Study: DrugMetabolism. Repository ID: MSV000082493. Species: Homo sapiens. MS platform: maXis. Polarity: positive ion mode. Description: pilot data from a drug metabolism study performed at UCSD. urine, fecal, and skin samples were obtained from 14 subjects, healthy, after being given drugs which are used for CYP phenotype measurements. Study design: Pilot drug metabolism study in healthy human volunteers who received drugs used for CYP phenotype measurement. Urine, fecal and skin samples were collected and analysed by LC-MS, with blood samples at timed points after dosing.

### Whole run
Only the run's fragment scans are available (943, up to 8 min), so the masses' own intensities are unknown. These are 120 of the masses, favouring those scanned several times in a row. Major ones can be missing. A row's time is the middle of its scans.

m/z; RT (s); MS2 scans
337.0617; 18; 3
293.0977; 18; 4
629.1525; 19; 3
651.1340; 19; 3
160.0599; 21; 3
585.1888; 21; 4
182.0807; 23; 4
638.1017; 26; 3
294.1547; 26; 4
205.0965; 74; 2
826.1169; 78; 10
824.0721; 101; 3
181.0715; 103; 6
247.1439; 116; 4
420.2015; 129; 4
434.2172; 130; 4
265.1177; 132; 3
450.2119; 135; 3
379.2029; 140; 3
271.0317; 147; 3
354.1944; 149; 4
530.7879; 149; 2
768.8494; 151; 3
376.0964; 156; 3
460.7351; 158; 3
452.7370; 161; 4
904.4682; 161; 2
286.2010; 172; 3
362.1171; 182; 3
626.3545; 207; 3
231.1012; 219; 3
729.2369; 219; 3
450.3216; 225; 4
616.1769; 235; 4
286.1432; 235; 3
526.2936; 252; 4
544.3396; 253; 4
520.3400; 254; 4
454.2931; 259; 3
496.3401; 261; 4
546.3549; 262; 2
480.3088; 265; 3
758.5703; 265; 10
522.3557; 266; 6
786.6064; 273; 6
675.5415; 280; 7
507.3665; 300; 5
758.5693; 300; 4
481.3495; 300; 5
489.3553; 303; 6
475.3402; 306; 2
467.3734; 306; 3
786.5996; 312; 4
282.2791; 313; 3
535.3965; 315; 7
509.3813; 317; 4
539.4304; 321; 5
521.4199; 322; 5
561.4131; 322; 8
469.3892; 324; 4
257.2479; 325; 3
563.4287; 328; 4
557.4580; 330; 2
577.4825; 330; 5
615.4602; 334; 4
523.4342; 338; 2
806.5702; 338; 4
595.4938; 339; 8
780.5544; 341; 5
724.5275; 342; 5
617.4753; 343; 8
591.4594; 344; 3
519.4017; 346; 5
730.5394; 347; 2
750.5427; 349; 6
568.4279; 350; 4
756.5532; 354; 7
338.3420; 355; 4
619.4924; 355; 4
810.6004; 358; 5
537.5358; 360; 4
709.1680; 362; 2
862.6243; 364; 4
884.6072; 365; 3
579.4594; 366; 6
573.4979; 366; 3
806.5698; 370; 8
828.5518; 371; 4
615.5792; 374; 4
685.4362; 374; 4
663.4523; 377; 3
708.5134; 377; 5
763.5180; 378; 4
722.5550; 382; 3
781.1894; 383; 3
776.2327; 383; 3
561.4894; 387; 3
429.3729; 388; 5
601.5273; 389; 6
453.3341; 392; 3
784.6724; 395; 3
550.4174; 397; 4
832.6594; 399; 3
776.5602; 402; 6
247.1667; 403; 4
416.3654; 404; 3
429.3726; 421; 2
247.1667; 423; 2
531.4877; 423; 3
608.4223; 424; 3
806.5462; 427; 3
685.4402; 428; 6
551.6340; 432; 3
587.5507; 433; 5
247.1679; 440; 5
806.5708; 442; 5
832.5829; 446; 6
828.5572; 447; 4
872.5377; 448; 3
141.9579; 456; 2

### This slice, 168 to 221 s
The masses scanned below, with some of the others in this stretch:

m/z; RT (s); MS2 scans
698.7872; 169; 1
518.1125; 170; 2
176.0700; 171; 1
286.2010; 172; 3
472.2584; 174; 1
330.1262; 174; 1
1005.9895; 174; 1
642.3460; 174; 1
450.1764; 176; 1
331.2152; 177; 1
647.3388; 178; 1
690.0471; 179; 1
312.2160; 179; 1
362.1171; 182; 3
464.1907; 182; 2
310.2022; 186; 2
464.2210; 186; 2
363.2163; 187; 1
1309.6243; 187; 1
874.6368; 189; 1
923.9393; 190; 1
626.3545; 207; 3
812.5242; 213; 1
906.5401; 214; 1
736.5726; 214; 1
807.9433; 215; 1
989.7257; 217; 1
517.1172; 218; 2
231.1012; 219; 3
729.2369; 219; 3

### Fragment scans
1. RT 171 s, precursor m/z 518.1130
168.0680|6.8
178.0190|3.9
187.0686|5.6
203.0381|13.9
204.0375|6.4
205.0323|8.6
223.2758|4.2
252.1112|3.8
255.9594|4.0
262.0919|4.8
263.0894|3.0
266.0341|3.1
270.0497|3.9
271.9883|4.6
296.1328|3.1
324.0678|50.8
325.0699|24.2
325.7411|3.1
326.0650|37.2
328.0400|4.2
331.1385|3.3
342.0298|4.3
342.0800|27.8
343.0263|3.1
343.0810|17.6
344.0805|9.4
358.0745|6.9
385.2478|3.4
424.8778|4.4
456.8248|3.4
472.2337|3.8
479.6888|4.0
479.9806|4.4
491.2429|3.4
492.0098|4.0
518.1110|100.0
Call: [M+H]+ of C24H21ClFN3O7; a weak lead is 1-hydroxymidazolam beta-glucuronide, O=C(O)C1OC(OCc2ncc3n2-c2ccc(Cl)cc2C(c2ccccc2F)=NC3)C(O)C(O)C1O or something close to it.
Peak formulas, by exact mass:
187.0686 C10H13ClF+
203.0381 C8H9ClFN2O+
204.0375 C3H11ClN3O5+
262.0919 C10H16NO7+
270.0497 C13H8N3O4+
324.0678 C18H12ClFN3+
342.0800 C18H14ClFN3O+
343.0263 C17H9ClFN2O3+
343.0810 C18H15O7+
344.0805 C14H16ClFN3O4+
518.1110 precursor

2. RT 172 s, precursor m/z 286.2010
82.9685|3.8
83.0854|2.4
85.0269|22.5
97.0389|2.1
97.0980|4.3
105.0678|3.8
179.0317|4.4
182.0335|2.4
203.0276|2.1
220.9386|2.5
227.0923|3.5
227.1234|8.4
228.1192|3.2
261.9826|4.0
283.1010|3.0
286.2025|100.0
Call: Low-mass fragments fit 83.0854 C6H11+.

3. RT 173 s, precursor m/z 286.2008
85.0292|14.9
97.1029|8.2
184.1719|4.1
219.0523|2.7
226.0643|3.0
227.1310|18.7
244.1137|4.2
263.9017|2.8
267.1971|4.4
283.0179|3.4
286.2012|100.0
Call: Composition C15H28NO4+; not identified further.

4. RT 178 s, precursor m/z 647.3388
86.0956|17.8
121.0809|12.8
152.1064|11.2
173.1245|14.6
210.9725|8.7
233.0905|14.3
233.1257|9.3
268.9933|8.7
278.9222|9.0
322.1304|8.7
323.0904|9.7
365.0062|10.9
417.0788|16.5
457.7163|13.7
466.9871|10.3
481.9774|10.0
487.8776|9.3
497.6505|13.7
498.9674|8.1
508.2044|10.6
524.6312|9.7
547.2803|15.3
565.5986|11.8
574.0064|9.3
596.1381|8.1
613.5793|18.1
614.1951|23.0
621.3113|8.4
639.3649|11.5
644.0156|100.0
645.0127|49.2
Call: Low-mass fragments fit 152.1064 C9H14NO+, 86.0956 C5H12N+. Commonly read as 86.0956 (leucine or isoleucine immonium), though other structures fit.

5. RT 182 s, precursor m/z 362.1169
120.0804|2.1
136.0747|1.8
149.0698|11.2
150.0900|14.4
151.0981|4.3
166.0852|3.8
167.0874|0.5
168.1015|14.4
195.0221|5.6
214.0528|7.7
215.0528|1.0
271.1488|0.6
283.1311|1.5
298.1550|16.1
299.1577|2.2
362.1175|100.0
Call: Tentative: Omeprazole sulfone (C17H19N3O4S, [M+H]+), c12cc(OC)ccc1[nH]c(S(=O)(=O)Cc1ncc(C)c(OC)c1C)n2, or a close isomer.
Peak formulas, by exact mass:
120.0804 C8H10N+
136.0747 C8H10NO+
149.0698 C8H9N2O+
150.0900 C9H12NO+
151.0981 C9H13NO+•
166.0852 C9H12NO2+
168.1015 C9H14NO2+
214.0528 C9H12NO3S+
298.1550 C17H20N3O2+ (O2S lost)
362.1175 precursor

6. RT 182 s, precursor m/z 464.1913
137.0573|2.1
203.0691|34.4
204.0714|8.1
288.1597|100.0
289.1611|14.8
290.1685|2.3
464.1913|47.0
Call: Likely formula C23H29NO9 ([M+H]+, ion C23H30NO9+). Likely class: Organooxygen compounds.
Peak formulas, by exact mass:
203.0691 C12H11O3+
288.1597 C17H22NO3+
464.1913 precursor
Possible structures for C23H29NO9 [M+H]+ (probability):
COc1cc(C=CC=CC(=O)N2CCCCC2)ccc1OC1OC(C(=O)O)C(O)C(O)C1O (in silico): 20%
none of these: 80%

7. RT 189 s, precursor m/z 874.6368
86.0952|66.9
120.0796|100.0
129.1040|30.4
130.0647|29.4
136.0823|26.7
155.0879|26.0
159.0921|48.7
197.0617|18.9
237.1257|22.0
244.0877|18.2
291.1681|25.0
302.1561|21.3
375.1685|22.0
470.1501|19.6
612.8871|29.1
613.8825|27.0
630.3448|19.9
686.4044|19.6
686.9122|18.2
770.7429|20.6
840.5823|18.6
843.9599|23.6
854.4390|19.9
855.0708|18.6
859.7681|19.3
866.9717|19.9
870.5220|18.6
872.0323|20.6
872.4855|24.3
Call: Low-mass fragments fit 130.0647 C9H8N+, 120.0796 C8H10N+. Commonly read as 130.0647 (indole methylene), 120.0796 (phenylalanine immonium), though other structures fit.

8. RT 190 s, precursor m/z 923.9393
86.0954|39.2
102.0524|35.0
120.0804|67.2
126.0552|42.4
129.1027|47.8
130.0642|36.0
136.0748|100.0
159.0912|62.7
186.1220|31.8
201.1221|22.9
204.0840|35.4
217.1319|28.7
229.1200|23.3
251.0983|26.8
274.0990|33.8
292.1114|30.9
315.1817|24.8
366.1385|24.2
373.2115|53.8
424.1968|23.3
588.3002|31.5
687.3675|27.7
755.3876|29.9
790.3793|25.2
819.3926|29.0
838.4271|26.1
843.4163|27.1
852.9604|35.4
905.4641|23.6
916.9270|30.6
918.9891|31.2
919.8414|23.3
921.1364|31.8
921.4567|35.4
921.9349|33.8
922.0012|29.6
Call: Low-mass fragments fit 159.0912 C10H11N2+, 130.0642 C9H8N+, 126.0552 C6H8NO2+, 120.0804 C8H10N+, 86.0954 C5H12N+. Commonly read as 159.0912 (tryptophan immonium), 130.0642 (indole methylene), 120.0804 (phenylalanine immonium), though other structures fit.

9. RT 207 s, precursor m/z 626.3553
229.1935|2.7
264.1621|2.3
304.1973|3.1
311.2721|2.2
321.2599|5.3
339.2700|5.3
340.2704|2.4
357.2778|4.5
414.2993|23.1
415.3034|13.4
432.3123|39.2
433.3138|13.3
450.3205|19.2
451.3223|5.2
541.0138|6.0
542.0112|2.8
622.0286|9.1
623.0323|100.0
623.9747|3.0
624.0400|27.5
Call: Composition C32H52NO11+; not identified further. This scan alone may not settle the call. Some main peaks are unassigned, so the spectrum may be mixed.

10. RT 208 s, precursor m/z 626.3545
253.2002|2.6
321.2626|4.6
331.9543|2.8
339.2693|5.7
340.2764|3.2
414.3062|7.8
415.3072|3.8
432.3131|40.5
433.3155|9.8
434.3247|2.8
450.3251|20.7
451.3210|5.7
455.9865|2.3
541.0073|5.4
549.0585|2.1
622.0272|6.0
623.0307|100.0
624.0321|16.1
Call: Composition C32H52NO11+; not identified further. This scan alone may not settle the call. Some main peaks are unassigned, so the spectrum may be mixed.

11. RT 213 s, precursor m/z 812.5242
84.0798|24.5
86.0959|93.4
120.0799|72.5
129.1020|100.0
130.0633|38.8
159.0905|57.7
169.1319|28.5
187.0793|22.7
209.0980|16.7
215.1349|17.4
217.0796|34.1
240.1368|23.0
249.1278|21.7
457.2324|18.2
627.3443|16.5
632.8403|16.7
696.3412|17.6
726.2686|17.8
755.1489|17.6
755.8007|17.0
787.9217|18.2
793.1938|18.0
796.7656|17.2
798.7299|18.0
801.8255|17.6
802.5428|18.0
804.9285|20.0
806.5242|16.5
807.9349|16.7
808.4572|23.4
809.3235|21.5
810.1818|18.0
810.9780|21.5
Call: Low-mass fragments fit 159.0905 C10H11N2+, 129.1020 C6H13N2O+, 120.0799 C8H10N+, 86.0959 C5H12N+, 84.0798 C5H10N+. Commonly read as 159.0905 (tryptophan immonium), 120.0799 (phenylalanine immonium), 86.0959 (leucine or isoleucine immonium), though other structures fit.

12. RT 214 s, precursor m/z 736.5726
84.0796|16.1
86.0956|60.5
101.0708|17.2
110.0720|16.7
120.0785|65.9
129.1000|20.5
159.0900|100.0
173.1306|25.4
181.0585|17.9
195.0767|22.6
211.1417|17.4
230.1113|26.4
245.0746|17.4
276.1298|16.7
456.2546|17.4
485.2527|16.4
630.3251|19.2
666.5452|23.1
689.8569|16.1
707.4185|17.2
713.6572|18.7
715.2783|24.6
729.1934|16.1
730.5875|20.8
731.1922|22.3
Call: Low-mass fragments fit 101.0708 C4H9N2O+, 86.0956 C5H12N+. Commonly read as 86.0956 (leucine or isoleucine immonium), though other structures fit.

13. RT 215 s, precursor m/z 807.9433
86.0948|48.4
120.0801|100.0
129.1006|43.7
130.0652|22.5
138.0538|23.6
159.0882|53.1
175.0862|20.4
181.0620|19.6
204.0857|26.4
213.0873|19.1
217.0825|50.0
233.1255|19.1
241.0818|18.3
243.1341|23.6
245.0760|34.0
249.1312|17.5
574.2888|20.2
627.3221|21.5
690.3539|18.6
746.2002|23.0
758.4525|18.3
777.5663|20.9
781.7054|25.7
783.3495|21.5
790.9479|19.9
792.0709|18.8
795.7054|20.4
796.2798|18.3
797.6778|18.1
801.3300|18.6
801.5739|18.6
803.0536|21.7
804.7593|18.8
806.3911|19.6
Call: Low-mass fragments fit 130.0652 C9H8N+, 120.0801 C8H10N+. Commonly read as 130.0652 (indole methylene), 120.0801 (phenylalanine immonium), though other structures fit.

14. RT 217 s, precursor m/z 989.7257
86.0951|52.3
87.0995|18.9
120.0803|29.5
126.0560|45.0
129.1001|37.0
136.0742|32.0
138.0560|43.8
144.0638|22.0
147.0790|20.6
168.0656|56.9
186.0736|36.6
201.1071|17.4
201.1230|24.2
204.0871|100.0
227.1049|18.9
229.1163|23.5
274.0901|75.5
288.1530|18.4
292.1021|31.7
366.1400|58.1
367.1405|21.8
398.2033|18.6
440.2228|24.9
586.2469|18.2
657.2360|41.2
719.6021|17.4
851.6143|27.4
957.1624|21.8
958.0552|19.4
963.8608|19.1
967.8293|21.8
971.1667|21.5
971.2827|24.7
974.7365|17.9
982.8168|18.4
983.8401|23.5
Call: Low-mass fragments fit 168.0656 C8H10NO3+, 120.0803 C8H10N+. Commonly read as 120.0803 (phenylalanine immonium), though other structures fit.

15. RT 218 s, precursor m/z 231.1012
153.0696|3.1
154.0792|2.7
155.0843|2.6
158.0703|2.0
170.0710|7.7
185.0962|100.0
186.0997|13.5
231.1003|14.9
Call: Likely formula C14H14O3 ([M+H]+, ion C14H15O3+).
Peak formulas, by exact mass:
185.0962 C13H13O+ (CH2O2 lost)
231.1003 precursor

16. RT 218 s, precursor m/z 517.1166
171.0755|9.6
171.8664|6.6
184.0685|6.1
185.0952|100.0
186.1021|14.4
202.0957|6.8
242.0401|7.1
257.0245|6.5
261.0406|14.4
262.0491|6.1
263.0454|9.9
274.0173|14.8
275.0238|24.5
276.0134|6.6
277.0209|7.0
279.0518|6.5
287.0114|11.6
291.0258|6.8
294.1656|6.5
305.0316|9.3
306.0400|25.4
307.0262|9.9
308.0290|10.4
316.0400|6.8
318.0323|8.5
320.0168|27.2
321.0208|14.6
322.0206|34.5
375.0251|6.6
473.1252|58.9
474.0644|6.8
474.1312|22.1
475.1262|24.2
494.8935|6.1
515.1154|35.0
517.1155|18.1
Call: Mass differences fit CO2 to 473.1252. Low-mass fragments fit 171.0755 C7H11N2O3+.

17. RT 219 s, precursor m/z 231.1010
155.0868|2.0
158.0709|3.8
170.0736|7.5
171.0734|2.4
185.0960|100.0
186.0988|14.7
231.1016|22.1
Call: Likely formula C14H14O3 ([M+H]+, ion C14H15O3+). This scan alone may not settle the call.
Peak formulas, by exact mass:
185.0960 C13H13O+ (CH2O2 lost)
231.1016 precursor

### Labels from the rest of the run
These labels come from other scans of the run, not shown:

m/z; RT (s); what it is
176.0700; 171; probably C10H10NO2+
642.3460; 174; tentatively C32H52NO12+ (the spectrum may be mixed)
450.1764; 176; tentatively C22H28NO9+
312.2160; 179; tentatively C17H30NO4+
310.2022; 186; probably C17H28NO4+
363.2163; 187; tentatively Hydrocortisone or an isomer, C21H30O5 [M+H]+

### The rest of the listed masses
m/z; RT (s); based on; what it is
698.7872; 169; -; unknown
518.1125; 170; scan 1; tentatively 1-hydroxymidazolam beta-glucuronide or an isomer, C24H21ClFN3O7 [M+H]+
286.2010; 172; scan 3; probably C15H28NO4+
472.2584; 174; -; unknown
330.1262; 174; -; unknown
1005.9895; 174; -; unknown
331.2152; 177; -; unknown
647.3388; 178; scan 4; unknown
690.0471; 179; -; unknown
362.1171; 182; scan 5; tentatively Omeprazole sulfone or an isomer, C17H19N3O4S [M+H]+
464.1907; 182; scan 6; probably C23H29NO9 [M+H]+
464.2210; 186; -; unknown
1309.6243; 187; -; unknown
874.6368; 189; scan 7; unknown
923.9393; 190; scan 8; unknown
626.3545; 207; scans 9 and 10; probably C32H52NO11+ (the spectrum may be mixed)
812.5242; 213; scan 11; unknown
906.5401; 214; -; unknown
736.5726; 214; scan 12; unknown
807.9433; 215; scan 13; unknown
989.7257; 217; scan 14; unknown
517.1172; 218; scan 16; unknown
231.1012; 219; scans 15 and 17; probably C14H14O3 [M+H]+
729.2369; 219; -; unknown